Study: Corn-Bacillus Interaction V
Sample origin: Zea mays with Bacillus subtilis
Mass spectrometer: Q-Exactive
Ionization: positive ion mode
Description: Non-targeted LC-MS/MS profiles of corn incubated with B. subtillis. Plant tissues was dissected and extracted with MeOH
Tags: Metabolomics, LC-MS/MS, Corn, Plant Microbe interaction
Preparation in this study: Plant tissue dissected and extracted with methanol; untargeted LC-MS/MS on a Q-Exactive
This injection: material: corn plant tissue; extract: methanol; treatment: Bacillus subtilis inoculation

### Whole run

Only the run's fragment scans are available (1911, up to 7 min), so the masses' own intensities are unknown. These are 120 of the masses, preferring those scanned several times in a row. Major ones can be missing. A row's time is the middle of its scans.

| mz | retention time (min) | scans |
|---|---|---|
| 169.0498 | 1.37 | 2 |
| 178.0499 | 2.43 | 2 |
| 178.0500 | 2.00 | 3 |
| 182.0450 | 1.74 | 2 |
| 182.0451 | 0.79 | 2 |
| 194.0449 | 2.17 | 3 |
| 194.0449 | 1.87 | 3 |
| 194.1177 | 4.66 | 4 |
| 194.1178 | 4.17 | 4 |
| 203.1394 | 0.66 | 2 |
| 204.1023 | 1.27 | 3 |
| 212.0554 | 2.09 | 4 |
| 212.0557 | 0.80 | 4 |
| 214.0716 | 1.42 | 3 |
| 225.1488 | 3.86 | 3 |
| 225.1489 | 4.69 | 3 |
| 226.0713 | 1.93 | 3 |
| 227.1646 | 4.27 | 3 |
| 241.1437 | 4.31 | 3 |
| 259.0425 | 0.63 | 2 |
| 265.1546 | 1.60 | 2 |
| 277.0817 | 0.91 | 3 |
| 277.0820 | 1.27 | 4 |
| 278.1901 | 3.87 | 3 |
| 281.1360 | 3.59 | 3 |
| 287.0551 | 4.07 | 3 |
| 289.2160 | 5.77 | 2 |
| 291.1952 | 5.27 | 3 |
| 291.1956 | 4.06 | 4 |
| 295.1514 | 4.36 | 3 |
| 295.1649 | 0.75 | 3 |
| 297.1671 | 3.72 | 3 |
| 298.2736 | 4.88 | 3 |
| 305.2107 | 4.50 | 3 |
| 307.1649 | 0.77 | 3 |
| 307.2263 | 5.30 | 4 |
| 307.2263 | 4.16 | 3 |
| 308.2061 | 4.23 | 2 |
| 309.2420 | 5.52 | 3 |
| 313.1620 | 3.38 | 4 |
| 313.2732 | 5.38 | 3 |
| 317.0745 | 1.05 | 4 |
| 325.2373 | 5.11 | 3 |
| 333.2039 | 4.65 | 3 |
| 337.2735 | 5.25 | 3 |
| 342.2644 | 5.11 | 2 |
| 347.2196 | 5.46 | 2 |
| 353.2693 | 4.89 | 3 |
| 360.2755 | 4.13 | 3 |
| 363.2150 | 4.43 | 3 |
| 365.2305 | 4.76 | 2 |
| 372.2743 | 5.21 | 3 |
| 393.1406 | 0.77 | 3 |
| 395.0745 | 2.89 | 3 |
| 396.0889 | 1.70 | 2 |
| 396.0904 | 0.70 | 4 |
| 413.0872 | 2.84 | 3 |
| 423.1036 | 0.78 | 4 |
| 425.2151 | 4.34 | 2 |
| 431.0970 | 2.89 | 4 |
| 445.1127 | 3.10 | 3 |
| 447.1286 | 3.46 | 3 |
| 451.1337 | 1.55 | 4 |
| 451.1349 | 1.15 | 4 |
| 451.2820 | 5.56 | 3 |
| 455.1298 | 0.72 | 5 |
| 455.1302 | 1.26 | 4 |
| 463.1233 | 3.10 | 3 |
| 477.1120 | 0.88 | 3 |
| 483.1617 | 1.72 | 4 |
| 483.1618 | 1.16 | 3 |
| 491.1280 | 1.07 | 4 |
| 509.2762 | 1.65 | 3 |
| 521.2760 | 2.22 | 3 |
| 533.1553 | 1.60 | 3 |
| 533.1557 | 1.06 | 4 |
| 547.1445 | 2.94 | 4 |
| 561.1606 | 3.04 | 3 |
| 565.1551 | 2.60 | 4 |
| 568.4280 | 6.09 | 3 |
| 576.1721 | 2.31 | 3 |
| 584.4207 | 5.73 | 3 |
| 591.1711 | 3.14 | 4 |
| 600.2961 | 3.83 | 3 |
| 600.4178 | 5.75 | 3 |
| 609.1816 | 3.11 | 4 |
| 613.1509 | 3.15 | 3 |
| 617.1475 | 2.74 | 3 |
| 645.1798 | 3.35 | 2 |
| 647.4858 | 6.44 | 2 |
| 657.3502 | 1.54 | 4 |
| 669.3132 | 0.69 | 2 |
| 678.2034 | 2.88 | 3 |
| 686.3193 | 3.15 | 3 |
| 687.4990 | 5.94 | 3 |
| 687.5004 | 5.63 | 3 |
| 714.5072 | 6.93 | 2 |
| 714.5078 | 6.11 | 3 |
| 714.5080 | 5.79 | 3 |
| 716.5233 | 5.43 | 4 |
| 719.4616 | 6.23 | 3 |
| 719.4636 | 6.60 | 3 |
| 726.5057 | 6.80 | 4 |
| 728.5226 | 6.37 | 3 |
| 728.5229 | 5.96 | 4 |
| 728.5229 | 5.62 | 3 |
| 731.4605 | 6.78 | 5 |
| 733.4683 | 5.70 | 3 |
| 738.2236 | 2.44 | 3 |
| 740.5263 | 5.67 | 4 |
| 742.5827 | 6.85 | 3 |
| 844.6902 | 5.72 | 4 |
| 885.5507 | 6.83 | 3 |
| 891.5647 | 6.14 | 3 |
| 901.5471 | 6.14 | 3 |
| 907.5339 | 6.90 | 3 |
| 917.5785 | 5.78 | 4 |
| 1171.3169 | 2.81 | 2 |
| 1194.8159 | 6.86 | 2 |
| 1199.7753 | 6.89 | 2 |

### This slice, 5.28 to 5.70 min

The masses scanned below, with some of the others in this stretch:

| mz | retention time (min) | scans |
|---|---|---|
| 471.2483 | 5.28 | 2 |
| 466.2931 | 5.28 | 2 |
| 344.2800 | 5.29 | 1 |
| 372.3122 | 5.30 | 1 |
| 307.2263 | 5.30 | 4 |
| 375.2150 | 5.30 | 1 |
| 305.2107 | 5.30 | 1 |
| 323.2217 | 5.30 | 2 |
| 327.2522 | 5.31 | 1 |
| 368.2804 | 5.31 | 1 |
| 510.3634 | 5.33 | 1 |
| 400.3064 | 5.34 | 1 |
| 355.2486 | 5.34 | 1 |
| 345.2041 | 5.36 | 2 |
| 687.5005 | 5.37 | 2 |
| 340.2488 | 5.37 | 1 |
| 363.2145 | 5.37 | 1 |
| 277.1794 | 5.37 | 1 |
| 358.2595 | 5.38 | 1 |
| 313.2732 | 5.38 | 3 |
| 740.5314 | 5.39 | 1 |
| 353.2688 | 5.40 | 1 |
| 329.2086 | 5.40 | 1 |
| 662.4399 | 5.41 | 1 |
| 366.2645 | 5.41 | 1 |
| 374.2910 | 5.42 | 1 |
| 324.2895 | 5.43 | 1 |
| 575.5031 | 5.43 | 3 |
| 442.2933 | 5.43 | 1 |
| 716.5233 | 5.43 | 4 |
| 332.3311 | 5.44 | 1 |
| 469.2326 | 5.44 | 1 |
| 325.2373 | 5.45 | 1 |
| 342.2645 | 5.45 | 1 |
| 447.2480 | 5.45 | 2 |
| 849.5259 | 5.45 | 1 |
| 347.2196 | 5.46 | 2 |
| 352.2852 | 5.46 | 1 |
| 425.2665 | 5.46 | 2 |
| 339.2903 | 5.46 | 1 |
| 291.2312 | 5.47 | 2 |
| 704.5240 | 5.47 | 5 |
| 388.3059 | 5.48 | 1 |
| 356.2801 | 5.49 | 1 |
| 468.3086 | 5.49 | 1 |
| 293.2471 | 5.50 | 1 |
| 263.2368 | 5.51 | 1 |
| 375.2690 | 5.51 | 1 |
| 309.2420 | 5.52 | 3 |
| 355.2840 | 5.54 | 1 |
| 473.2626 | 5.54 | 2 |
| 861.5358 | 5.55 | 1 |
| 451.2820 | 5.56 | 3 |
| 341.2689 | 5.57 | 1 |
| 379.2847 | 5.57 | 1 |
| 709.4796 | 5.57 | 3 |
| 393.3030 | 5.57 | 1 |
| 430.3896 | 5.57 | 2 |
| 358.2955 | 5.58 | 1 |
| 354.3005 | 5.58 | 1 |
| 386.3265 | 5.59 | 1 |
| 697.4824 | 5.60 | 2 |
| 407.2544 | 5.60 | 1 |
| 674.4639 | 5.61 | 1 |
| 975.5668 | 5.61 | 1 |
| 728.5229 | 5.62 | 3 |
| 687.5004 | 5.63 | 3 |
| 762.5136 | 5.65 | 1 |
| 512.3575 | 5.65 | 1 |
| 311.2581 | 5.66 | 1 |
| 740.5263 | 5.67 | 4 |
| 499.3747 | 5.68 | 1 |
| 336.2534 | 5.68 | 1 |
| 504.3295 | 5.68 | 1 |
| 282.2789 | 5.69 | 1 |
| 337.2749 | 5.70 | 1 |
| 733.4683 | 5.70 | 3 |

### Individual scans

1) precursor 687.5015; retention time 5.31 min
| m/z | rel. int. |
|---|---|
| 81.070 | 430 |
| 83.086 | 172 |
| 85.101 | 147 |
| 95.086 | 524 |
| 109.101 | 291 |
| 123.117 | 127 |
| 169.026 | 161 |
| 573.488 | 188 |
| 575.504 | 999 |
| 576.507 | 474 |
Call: Fragments with one fitting formula: 123.117 C9H15+, 109.101 C8H13+, 95.086 C7H11+, 85.101 C6H13+, 83.086 C6H11+, 81.070 C6H9+.

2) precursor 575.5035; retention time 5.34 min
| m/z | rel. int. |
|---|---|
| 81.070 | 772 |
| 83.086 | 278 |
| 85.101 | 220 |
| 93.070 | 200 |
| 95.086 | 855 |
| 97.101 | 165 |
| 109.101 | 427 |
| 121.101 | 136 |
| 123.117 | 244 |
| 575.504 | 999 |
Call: Best ion formula, uncertain: C37H67O4+.
Peak formulas, by exact mass: 575.504 = C37H67O4+ precursor; 123.117 = C9H15+; 121.101 = C9H13+; 109.101 = C8H13+; 97.101 = C7H13+; 95.086 = C7H11+; 93.070 = C7H9+; 85.101 = C6H13+; 83.086 = C6H11+; 81.070 = C6H9+

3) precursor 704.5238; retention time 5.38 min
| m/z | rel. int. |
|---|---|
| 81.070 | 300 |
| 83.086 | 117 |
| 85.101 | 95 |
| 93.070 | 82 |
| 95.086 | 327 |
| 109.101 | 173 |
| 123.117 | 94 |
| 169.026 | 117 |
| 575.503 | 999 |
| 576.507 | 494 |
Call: Likely formula C38H71O8P ([M+NH4]+, ion C38H75NO8P+). Estimated probability 0.97.
Peak formulas, by exact mass: 575.503 = C37H67O4+; 169.026 = C4H10O5P+; 123.117 = C9H15+; 109.101 = C8H13+; 95.086 = C7H11+; 93.070 = C7H9+; 85.101 = C6H13+; 83.086 = C6H11+; 81.070 = C6H9+

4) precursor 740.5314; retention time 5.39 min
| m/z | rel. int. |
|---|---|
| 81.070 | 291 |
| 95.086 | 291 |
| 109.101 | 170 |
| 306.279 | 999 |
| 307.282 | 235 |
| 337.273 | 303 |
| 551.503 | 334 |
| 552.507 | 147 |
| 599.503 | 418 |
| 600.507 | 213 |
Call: Fragments with one fitting formula: 109.101 C8H13+, 95.086 C7H11+, 81.070 C6H9+.

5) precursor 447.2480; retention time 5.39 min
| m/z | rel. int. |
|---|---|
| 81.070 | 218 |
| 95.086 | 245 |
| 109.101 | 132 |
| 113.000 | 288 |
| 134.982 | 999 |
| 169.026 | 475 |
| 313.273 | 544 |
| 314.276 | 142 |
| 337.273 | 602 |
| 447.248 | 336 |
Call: [M+Na]+ of C20H41O7P; a weak lead is CCCCCCCCCCCCCCCC(=O)OCC(O)COP(=O)(O)OC or something close to it. Estimated probability 0.52.
Possible structures for C20H41O7P [M+Na]+ (probability): CCCCCCCCCCCCCCCC(=O)OCC(O)COP(=O)(O)OC, p=0.41; CCCCCCCCCCCCCCCC(=O)OC(CO)COP(=O)(O)OC (in silico), p=0.03; other, p=0.56
Peak formulas, by exact mass: 447.248 = C20H41NaO7P+ precursor; 313.273 = C19H37O3+; 134.982 = CH5NaO4P+; 109.101 = C8H13+; 95.086 = C7H11+; 81.070 = C6H9+

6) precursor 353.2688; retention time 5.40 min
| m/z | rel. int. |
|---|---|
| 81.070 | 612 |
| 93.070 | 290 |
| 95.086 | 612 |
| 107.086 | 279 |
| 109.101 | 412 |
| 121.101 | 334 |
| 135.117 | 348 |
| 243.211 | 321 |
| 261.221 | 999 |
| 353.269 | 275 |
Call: Tentatively the lipid MG 18:3 (C21H36O4, [M+H]+). Estimated probability 0.56.
Peak formulas, by exact mass: 353.269 = C21H37O4+ precursor; 261.221 = C18H29O+; 243.211 = C18H27+; 135.117 = C10H15+; 121.101 = C9H13+; 109.101 = C8H13+; 107.086 = C8H11+; 95.086 = C7H11+; 93.070 = C7H9+; 81.070 = C6H9+

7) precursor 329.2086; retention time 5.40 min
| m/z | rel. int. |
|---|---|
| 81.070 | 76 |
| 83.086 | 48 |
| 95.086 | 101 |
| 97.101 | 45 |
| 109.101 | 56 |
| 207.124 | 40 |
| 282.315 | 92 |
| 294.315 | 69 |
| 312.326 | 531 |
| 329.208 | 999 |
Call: The ion is C19H30NaO3+. This ion alone may not settle the call.

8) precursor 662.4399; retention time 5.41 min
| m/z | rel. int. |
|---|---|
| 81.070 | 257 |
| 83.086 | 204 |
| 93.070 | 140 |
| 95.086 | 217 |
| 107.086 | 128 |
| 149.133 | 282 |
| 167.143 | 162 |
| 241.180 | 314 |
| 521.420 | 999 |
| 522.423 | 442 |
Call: The ion is C34H65NO9P+. Estimated probability 0.97.
Peak formulas, by exact mass: 521.420 = C32H57O5+; 241.180 = C14H25O3+; 167.143 = C11H19O+; 149.133 = C11H17+; 107.086 = C8H11+; 95.086 = C7H11+; 93.070 = C7H9+; 83.086 = C6H11+; 81.070 = C6H9+

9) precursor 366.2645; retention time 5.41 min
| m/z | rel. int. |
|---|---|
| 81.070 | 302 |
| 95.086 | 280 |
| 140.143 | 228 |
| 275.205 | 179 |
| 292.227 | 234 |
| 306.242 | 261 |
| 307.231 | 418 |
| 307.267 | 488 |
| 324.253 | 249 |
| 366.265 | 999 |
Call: The ion is C21H36NO4+. Estimated probability 0.99.
Peak formulas, by exact mass: 366.265 = C21H36NO4+ precursor; 324.253 = C19H34NO3+; 306.242 = C19H32NO2+; 292.227 = C18H30NO2+; 140.143 = C9H18N+; 95.086 = C7H11+; 81.070 = C6H9+

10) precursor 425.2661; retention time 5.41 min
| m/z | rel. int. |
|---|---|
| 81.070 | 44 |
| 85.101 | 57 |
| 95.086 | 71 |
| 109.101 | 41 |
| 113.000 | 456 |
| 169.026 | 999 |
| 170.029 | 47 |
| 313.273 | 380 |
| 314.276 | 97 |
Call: Elutes with scan 5, and together they fit one molecule, C20H41O7P, as [M+Na]+ there and [M+H]+ here. [M+H]+ of C20H41O7P; a weak lead is CCCCCCCCCCCCCCCC(=O)OCC(O)COP(=O)(O)OC or something close to it. Estimated probability 0.62. Likely class: Glycerophospholipids.
Peak formulas, by exact mass: 313.273 = C19H37O3+; 169.026 = C4H10O5P+; 113.000 = CH6O4P+; 109.101 = C8H13+; 95.086 = C7H11+; 85.101 = C6H13+; 81.070 = C6H9+

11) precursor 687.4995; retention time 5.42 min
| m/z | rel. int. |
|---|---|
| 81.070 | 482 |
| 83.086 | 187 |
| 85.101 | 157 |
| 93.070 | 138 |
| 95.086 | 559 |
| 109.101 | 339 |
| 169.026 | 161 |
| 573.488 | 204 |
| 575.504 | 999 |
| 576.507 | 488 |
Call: Likely formula C38H71O8P ([M+H]+, ion C38H72O8P+). Estimated probability 0.82.
Possible structures for C38H71O8P [M+H]+ (probability): CCCCCC=CCC=CCCCCCCCC(=O)OC(COC(=O)CCCCCCCCCCCCCCC)COP(=O)(O)OC, p=0.21; CCCCCCCC=CCCCCCCCC(=O)OCC(COP(=O)(O)OC)OC(=O)CCCCCCCC=CCCCCCCC, p=0.05; other, p=0.74
Peak formulas, by exact mass: 575.504 = C37H67O4+; 573.488 = C37H65O4+; 169.026 = C4H10O5P+; 109.101 = C8H13+; 95.086 = C7H11+; 93.070 = C7H9+; 85.101 = C6H13+; 83.086 = C6H11+; 81.070 = C6H9+

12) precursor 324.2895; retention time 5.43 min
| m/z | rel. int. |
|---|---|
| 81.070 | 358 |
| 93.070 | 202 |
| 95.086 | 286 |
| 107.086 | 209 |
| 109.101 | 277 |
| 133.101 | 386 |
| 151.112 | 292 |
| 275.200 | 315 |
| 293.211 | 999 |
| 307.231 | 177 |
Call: The ion is C20H38NO2+. Estimated probability 1.00.
Peak formulas, by exact mass: 151.112 = C10H15O+; 133.101 = C10H13+; 109.101 = C8H13+; 107.086 = C8H11+; 95.086 = C7H11+; 93.070 = C7H9+; 81.070 = C6H9+

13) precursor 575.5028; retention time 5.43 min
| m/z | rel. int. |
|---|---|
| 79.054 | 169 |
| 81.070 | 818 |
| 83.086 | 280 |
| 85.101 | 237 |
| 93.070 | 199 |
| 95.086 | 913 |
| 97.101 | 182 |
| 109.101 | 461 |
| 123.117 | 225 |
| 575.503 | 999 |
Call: Best ion formula, uncertain: C37H67O4+. The call may need more than this one scan. Estimated probability 0.67.
Peak formulas, by exact mass: 575.503 = C37H67O4+ precursor; 123.117 = C9H15+; 109.101 = C8H13+; 97.101 = C7H13+; 95.086 = C7H11+; 93.070 = C7H9+; 85.101 = C6H13+; 83.086 = C6H11+; 81.070 = C6H9+; 79.054 = C6H7+

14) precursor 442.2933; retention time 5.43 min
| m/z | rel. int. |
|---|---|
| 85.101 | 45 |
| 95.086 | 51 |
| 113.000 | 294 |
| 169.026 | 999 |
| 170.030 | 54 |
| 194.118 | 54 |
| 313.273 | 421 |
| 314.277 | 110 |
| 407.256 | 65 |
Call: Appears at about the same time as scan 5, and together they fit one molecule, C20H41O7P, as [M+Na]+ there and [M+NH4]+ here. [M+NH4]+ of C20H41O7P; a weak lead is CCCCCCCCCCCCCCCC(=O)OCC(O)COP(=O)(O)OC or something close to it. Estimated probability 0.53. Likely class: Glycerophospholipids.
Peak formulas, by exact mass: 407.256 = C20H40O6P+; 313.273 = C19H37O3+; 194.118 = C11H16NO2+; 169.026 = C4H10O5P+; 113.000 = CH6O4P+; 95.086 = C7H11+; 85.101 = C6H13+

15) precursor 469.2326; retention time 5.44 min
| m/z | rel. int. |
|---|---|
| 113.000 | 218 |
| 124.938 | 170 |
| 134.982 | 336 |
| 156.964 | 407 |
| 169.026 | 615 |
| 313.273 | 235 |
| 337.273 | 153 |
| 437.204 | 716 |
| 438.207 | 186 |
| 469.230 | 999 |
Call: No annotation.

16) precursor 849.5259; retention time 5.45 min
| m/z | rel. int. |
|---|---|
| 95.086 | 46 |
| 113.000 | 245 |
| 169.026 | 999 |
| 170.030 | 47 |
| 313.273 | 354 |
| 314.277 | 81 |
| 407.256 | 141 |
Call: Best ion formula, uncertain: C40H83O14P2+. Estimated probability 0.67.
Peak formulas, by exact mass: 407.256 = C20H40O6P+; 313.273 = C19H37O3+; 169.026 = C4H10O5P+; 113.000 = CH6O4P+; 95.086 = C7H11+

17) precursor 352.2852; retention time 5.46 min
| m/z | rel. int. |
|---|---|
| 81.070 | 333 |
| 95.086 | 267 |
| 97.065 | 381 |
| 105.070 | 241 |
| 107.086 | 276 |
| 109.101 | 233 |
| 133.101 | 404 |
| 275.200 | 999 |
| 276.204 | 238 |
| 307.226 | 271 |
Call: Best ion formula, uncertain: C21H38NO3+. Estimated probability 0.81.
Peak formulas, by exact mass: 307.226 = C19H31O3+; 275.200 = C18H27O2+; 133.101 = C10H13+; 109.101 = C8H13+; 107.086 = C8H11+; 105.070 = C8H9+; 97.065 = C6H9O+; 95.086 = C7H11+; 81.070 = C6H9+

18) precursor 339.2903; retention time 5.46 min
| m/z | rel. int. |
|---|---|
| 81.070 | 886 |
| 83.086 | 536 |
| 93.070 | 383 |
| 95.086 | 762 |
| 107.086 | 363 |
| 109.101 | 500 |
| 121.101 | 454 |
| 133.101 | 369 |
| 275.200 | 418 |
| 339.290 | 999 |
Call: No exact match. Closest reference: Chaulmoogric Acid, O=C(O)CCCCCCCCCCCCC1C=CCC1 ([M+H]+ 281.2475), shifted by +58.0419 (+C3H6O). Likely C21H38O3, observed as [M+H]+. The link is tentative.
Peak formulas, by exact mass: 339.290 = C21H39O3+ precursor; 133.101 = C10H13+; 121.101 = C9H13+; 109.101 = C8H13+; 107.086 = C8H11+; 95.086 = C7H11+; 93.070 = C7H9+; 83.086 = C6H11+; 81.070 = C6H9+

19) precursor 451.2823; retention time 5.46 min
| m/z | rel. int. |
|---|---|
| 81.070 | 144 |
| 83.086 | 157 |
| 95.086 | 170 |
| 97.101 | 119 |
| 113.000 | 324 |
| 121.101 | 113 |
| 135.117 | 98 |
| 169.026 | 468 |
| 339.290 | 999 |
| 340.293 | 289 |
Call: [M+H]+ of C22H43O7P; a weak lead is CCCCCCCCC=CCCCCCCCC(=O)OCC(O)COP(=O)(O)OC or something close to it. Estimated probability 0.63.
Peak formulas, by exact mass: 339.290 = C21H39O3+; 169.026 = C4H10O5P+; 135.117 = C10H15+; 121.101 = C9H13+; 113.000 = CH6O4P+; 97.101 = C7H13+; 95.086 = C7H11+; 83.086 = C6H11+; 81.070 = C6H9+

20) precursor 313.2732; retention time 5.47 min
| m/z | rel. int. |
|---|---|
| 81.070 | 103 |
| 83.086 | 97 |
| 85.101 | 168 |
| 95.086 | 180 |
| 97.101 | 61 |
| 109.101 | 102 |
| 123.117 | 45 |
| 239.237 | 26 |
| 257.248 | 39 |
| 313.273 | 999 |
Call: Likely the lipid MG 16:0 (C19H38O4, [M+H-H2O]+). Estimated probability 0.72.
Peak formulas, by exact mass: 313.273 = C19H37O3+ precursor; 257.248 = C16H33O2+; 239.237 = C16H31O+; 123.117 = C9H15+; 109.101 = C8H13+; 97.101 = C7H13+; 95.086 = C7H11+; 85.101 = C6H13+; 83.086 = C6H11+; 81.070 = C6H9+

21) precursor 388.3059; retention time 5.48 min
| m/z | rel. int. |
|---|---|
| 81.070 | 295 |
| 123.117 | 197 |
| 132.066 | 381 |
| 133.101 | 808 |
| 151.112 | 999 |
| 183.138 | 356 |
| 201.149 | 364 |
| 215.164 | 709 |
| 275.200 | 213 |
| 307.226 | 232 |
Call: The ion is C21H42NO5+. Estimated probability 0.93.
Peak formulas, by exact mass: 307.226 = C19H31O3+; 275.200 = C18H27O2+; 215.164 = C12H23O3+; 201.149 = C11H21O3+; 183.138 = C11H19O2+; 151.112 = C10H15O+; 133.101 = C10H13+; 123.117 = C9H15+; 81.070 = C6H9+

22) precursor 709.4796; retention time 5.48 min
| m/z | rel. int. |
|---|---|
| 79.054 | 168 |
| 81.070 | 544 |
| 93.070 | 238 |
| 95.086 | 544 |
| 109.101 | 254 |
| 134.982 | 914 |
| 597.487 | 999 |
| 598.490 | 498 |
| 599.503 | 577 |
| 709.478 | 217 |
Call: The ion is C38H71NaO8P+. Estimated probability 0.94. Likely class: Glycerophospholipids.
Peak formulas, by exact mass: 709.478 = C38H71NaO8P+ precursor; 599.503 = C37H68NaO4+; 134.982 = CH5NaO4P+; 109.101 = C8H13+; 95.086 = C7H11+; 93.070 = C7H9+; 81.070 = C6H9+; 79.054 = C6H7+

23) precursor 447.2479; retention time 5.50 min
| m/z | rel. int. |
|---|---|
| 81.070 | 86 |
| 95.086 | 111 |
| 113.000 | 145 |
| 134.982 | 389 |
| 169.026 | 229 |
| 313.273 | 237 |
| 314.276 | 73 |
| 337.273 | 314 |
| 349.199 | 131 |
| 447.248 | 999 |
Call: [M+Na]+ of C20H41O7P; a weak lead is CCCCCCCCCCCCCCCC(=O)OCC(O)COP(=O)(O)OC or something close to it. Estimated probability 0.51.
Possible structures for C20H41O7P [M+Na]+ (probability): CCCCCCCCCCCCCCCC(=O)OCC(O)COP(=O)(O)OC, p=0.41; CCCCCCCCCCCCCCCC(=O)OC(CO)COP(=O)(O)OC (in silico), p=0.03; other, p=0.56
Peak formulas, by exact mass: 447.248 = C20H41NaO7P+ precursor; 313.273 = C19H37O3+; 134.982 = CH5NaO4P+; 95.086 = C7H11+; 81.070 = C6H9+

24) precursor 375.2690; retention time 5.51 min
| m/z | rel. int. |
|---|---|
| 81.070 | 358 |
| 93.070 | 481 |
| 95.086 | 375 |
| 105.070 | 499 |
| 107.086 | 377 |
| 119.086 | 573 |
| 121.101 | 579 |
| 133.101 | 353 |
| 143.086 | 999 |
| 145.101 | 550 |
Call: Best ion formula, uncertain: C27H35O+. Estimated probability 0.74.
Possible structures (probability): 3-hydroxy-10'-apo-alpha-carotenal, CC(C=CC=O)=CC=CC=C(C)C=CC=C(C)C=CC1C(C)=CC(O)CC1(C)C as [M+H-H2O]+, p=0.13; CC(C=CC=O)=CC=CC=C(C)C=CC=C(C)C=CC1C(C)=CC=CC1(C)C as [M+H]+ (in silico), p=0.09; other, p=0.78
Peak formulas, by exact mass: 145.101 = C11H13+; 143.086 = C11H11+; 133.101 = C10H13+; 121.101 = C9H13+; 119.086 = C9H11+; 107.086 = C8H11+; 105.070 = C8H9+; 95.086 = C7H11+; 93.070 = C7H9+; 81.070 = C6H9+

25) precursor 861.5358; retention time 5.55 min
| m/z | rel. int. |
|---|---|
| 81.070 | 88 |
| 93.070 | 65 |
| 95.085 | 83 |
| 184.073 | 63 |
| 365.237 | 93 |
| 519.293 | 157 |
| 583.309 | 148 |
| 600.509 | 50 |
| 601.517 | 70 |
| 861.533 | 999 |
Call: Fragments with one fitting formula: 95.085 C7H11+, 93.070 C7H9+, 81.070 C6H9+.

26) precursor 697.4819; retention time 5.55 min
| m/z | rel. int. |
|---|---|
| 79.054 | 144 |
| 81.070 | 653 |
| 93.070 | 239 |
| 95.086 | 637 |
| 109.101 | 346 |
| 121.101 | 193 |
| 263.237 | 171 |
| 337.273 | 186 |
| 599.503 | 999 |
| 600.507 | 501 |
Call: Tentatively the lipid PA 36:4 (C39H69O8P, [M+H]+). Estimated probability 0.57.
Peak formulas, by exact mass: 599.503 = C39H67O4+; 337.273 = C21H37O3+; 263.237 = C18H31O+; 121.101 = C9H13+; 109.101 = C8H13+; 95.086 = C7H11+; 93.070 = C7H9+; 81.070 = C6H9+; 79.054 = C6H7+

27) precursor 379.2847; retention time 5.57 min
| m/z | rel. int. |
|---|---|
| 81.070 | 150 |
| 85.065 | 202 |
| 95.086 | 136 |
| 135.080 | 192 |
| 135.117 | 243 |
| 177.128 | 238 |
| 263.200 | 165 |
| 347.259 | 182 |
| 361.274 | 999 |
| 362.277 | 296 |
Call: The ion is C23H39O4+. Estimated probability 0.94.
Peak formulas, by exact mass: 361.274 = C23H37O3+; 347.259 = C22H35O3+; 263.200 = C17H27O2+; 177.128 = C12H17O+; 135.117 = C10H15+; 135.080 = C9H11O+; 95.086 = C7H11+; 85.065 = C5H9O+; 81.070 = C6H9+

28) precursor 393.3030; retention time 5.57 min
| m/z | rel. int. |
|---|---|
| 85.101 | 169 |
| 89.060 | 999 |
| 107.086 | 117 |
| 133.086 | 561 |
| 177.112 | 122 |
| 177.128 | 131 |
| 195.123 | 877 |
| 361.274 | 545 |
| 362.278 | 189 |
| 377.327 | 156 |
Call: Fragments with one fitting formula: 133.086 C6H13O3+, 107.086 C8H11+, 89.060 C4H9O2+, 85.101 C6H13+.

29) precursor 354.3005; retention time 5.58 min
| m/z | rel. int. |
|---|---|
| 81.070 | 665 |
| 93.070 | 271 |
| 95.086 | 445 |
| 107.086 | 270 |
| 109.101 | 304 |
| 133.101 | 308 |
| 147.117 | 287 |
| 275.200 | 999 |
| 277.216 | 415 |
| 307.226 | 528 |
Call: Likely formula C21H36O3 ([M+NH4]+, ion C21H40NO3+). Estimated probability 0.82.
Peak formulas, by exact mass: 277.216 = C18H29O2+; 147.117 = C11H15+; 133.101 = C10H13+; 109.101 = C8H13+; 107.086 = C8H11+; 95.086 = C7H11+; 93.070 = C7H9+; 81.070 = C6H9+

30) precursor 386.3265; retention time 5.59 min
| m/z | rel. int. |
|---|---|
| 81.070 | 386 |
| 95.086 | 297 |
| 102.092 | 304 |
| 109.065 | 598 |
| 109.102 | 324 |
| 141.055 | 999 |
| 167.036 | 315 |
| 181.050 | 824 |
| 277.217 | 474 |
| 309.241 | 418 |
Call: Best ion formula, uncertain: C22H44NO4+.

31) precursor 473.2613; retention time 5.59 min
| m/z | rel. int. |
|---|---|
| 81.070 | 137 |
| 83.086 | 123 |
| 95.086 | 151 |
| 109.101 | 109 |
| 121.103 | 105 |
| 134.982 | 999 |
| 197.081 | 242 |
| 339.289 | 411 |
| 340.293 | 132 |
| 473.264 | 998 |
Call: Elutes with scan 19, and the two masses fit one molecule, C22H43O7P, as [M+H]+ there and [M+Na]+ here. [M+Na]+ of C22H43O7P; a weak lead is CCCCCCCCC=CCCCCCCCC(=O)OCC(O)COP(=O)(O)OC or something close to it. Estimated probability 0.51.
Possible structures for C22H43O7P [M+Na]+ (probability): CCCCCCCCC=CCCCCCCCC(=O)OCC(O)COP(=O)(O)OC, p=0.36; CCCCCCCCC=CCCCCCCCC(=O)OC(CO)COP(=O)(O)OC, p=0.16; other, p=0.48
Peak formulas, by exact mass: 473.264 = C22H43NaO7P+ precursor; 339.289 = C21H39O3+; 197.081 = C10H13O4+; 134.982 = CH5NaO4P+; 109.101 = C8H13+; 95.086 = C7H11+; 83.086 = C6H11+; 81.070 = C6H9+

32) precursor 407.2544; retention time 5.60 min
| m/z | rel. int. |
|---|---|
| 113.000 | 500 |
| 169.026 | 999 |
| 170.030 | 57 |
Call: Ranked ion formulas (unconfirmed): C20H40O6P+, score 0.20.

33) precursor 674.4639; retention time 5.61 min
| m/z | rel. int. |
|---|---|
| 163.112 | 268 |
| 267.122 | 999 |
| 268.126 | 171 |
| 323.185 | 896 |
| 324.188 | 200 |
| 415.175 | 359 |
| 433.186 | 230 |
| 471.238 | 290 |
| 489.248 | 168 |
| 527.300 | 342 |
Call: Likely CC(C)(C)c1cc(CCC(=O)OCC(CO)(CO)COC(=O)CCc2cc(C(C)(C)C)c(O)c(C(C)(C)C)c2)cc(C(C)(C)C)c1O (C39H60O8, [M+NH4]+). Estimated probability 0.76.
Possible structures for C39H60O8 [M+NH4]+ (probability): CC(C)(C)c1cc(CCC(=O)OCC(CO)(CO)COC(=O)CCc2cc(C(C)(C)C)c(O)c(C(C)(C)C)c2)cc(C(C)(C)C)c1O, p=0.76; other, p=0.24
Peak formulas, by exact mass: 489.248 = C27H37O8+; 433.186 = C23H29O8+; 323.185 = C18H27O5+; 267.122 = C14H19O5+; 163.112 = C11H15O+

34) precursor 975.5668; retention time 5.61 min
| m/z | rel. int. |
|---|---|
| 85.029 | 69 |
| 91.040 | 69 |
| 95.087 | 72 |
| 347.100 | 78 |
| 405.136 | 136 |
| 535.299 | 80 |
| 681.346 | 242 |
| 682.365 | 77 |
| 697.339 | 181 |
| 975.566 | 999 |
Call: Fragments with one fitting formula: 85.029 C4H5O2+.

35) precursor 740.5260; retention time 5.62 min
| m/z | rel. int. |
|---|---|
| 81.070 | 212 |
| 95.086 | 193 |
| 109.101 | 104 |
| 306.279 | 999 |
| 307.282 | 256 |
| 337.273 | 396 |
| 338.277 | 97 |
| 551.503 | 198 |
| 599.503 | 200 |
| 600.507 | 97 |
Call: Best ion formula, uncertain: C41H75NO8P+. A better scan would help confirm this. Estimated probability 0.68.
Peak formulas, by exact mass: 599.503 = C39H67O4+; 551.503 = C35H67O4+; 337.273 = C21H37O3+; 306.279 = C20H36NO+; 109.101 = C8H13+; 95.086 = C7H11+; 81.070 = C6H9+

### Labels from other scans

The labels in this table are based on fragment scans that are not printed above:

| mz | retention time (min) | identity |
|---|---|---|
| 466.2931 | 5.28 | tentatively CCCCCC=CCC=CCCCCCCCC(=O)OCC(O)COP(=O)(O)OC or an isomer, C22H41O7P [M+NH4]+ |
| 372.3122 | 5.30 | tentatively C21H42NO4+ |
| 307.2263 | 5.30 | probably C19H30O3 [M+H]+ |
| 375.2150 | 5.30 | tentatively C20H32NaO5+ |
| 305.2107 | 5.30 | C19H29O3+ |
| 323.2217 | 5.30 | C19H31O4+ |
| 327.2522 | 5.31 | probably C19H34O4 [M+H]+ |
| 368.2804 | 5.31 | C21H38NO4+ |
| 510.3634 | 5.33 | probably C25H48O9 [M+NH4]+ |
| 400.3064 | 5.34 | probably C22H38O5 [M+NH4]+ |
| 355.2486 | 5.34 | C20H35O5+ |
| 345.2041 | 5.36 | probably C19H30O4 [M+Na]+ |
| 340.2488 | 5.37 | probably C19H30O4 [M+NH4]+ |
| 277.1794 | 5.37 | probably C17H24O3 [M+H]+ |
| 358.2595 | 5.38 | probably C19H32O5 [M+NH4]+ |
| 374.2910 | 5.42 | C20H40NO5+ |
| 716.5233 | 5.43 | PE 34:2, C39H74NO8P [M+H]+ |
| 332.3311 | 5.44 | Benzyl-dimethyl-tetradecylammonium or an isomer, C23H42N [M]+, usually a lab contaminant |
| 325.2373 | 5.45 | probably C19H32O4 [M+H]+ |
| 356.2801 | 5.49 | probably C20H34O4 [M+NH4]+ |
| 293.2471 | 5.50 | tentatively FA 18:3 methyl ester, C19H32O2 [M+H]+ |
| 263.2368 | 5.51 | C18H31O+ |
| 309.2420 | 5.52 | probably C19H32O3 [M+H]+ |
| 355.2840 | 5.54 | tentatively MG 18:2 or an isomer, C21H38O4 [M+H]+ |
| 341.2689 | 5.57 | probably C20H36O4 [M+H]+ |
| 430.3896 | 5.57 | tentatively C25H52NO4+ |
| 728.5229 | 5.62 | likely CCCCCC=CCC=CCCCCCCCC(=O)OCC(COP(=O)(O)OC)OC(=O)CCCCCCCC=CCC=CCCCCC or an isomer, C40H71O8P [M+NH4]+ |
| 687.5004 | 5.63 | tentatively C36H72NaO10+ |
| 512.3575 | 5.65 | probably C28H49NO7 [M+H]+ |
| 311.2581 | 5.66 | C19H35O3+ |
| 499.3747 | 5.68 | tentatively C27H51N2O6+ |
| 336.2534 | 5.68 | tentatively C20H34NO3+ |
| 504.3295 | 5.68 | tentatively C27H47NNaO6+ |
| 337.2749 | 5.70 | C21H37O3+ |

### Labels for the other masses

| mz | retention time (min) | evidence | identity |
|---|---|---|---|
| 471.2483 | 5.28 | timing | probably [M+Na]+ of the molecule that gives 466.2931 (tentatively CCCCCC=CCC=CCCCCCCCC(=O)OCC(O)COP(=O)(O)OC or an isomer) |
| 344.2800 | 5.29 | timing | probably [M+NH4]+ of the molecule that gives 327.2522 (C19H34O4) |
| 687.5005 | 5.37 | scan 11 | probably C38H71O8P [M+H]+ |
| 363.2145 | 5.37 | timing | probably [M+Na]+ of the molecule that gives 358.2595 (C19H32O5) |
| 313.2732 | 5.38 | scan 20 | likely MG 16:0, C19H38O4 [M+H-H2O]+ |
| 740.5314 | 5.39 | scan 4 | unknown |
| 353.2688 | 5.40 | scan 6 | tentatively MG 18:3, C21H36O4 [M+H]+ |
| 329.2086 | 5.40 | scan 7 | probably C19H30NaO3+ |
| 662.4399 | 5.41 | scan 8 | C34H65NO9P+ |
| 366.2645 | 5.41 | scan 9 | C21H36NO4+ |
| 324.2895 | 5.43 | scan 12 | C20H38NO2+ |
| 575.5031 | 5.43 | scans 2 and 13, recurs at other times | tentatively C37H67O4+ (perhaps background, or a peak's tail) |
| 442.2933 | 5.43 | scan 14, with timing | probably [M+NH4]+ of the molecule that gives 425.2665 (tentatively CCCCCCCCCCCCCCCC(=O)OCC(O)COP(=O)(O)OC or an isomer) |
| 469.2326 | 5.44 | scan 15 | unknown |
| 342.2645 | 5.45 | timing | probably [M+NH4]+ of the molecule that gives 325.2373 (C19H32O4) |
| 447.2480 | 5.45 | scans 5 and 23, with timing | probably [M+Na]+ of the molecule that gives 425.2665 (tentatively CCCCCCCCCCCCCCCC(=O)OCC(O)COP(=O)(O)OC or an isomer) |
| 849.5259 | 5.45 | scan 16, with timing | probably [2M+H]+ of the molecule that gives 425.2665 (tentatively CCCCCCCCCCCCCCCC(=O)OCC(O)COP(=O)(O)OC or an isomer) |
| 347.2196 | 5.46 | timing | probably [M+Na]+ of the molecule that gives 325.2373 (C19H32O4) |
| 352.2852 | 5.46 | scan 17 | tentatively C21H38NO3+ |
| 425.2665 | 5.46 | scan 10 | tentatively CCCCCCCCCCCCCCCC(=O)OCC(O)COP(=O)(O)OC or an isomer, C20H41O7P [M+H]+ |
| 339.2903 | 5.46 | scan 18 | probably C21H38O3 [M+H]+ |
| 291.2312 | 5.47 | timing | probably [M+H-H2O]+ of the molecule that gives 309.2420 (C19H32O3) |
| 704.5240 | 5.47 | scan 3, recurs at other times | probably C38H71O8P [M+NH4]+ (perhaps background, or a peak's tail) |
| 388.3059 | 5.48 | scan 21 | C21H42NO5+ |
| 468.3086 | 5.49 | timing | probably [M+NH4]+ of the molecule that gives 451.2820 (tentatively CCCCCCCCC=CCCCCCCCC(=O)OCC(O)COP(=O)(O)OC or an isomer) |
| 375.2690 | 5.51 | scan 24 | tentatively C27H35O+ |
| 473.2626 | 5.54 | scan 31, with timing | probably [M+Na]+ of the molecule that gives 451.2820 (tentatively CCCCCCCCC=CCCCCCCCC(=O)OCC(O)COP(=O)(O)OC or an isomer) |
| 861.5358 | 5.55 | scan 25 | unknown |
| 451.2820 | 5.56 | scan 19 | tentatively CCCCCCCCC=CCCCCCCCC(=O)OCC(O)COP(=O)(O)OC or an isomer, C22H43O7P [M+H]+ |
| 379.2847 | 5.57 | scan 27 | C23H39O4+ |
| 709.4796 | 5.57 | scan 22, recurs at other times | C38H71NaO8P+ (perhaps background, or a peak's tail) |
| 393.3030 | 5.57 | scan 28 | unknown |
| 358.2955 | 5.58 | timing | probably [M+NH4]+ of the molecule that gives 341.2689 (C20H36O4) |
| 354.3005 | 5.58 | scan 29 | probably C21H36O3 [M+NH4]+ |
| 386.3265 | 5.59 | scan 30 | tentatively C22H44NO4+ |
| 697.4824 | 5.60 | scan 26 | tentatively PA 36:4, C39H69O8P [M+H]+ |
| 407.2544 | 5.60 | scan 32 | unknown |
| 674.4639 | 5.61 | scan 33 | likely CC(C)(C)c1cc(CCC(=O)OCC(CO)(CO)COC(=O)CCc2cc(C(C)(C)C)c(O)c(C(C)(C)C)c2)cc(C(C)(C)C)c1O, C39H60O8 [M+NH4]+, usually a lab contaminant |
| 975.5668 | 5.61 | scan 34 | unknown |
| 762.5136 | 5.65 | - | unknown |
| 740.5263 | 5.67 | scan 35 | tentatively C41H75NO8P+ |
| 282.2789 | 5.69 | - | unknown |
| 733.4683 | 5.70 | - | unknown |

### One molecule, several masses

- At 5.28 min, 2 masses probably come from one molecule, tentatively CCCCCC=CCC=CCCCCCCCC(=O)OCC(O)COP(=O)(O)OC or an isomer (C22H41O7P): 466.2931 [M+NH4]+ and 471.2483 [M+Na]+.
- At 5.31 min, 2 masses probably come from one molecule, C19H34O4: 327.2522 [M+H]+ and 344.2800 [M+NH4]+.
- At 5.38 min, 2 masses probably come from one molecule, C19H32O5: 358.2595 [M+NH4]+ and 363.2145 [M+Na]+.
- At 5.45 min, 3 masses probably come from one molecule, C19H32O4: 325.2373 [M+H]+, 347.2196 [M+Na]+ and 342.2645 [M+NH4]+.
- At 5.46 min, 4 masses probably come from one molecule, tentatively CCCCCCCCCCCCCCCC(=O)OCC(O)COP(=O)(O)OC or an isomer (C20H41O7P): 425.2665 [M+H]+, 447.2480 [M+Na]+, 442.2933 [M+NH4]+ and 849.5259 [2M+H]+.
- At 5.52 min, 2 masses probably come from one molecule, C19H32O3: 309.2420 [M+H]+ and 291.2312 [M+H-H2O]+.
- At 5.56 min, 3 masses probably come from one molecule, tentatively CCCCCCCCC=CCCCCCCCC(=O)OCC(O)COP(=O)(O)OC or an isomer (C22H43O7P): 451.2820 [M+H]+, 473.2626 [M+Na]+ and 468.3086 [M+NH4]+.
- At 5.57 min, 2 masses probably come from one molecule, C20H36O4: 341.2689 [M+H]+ and 358.2955 [M+NH4]+.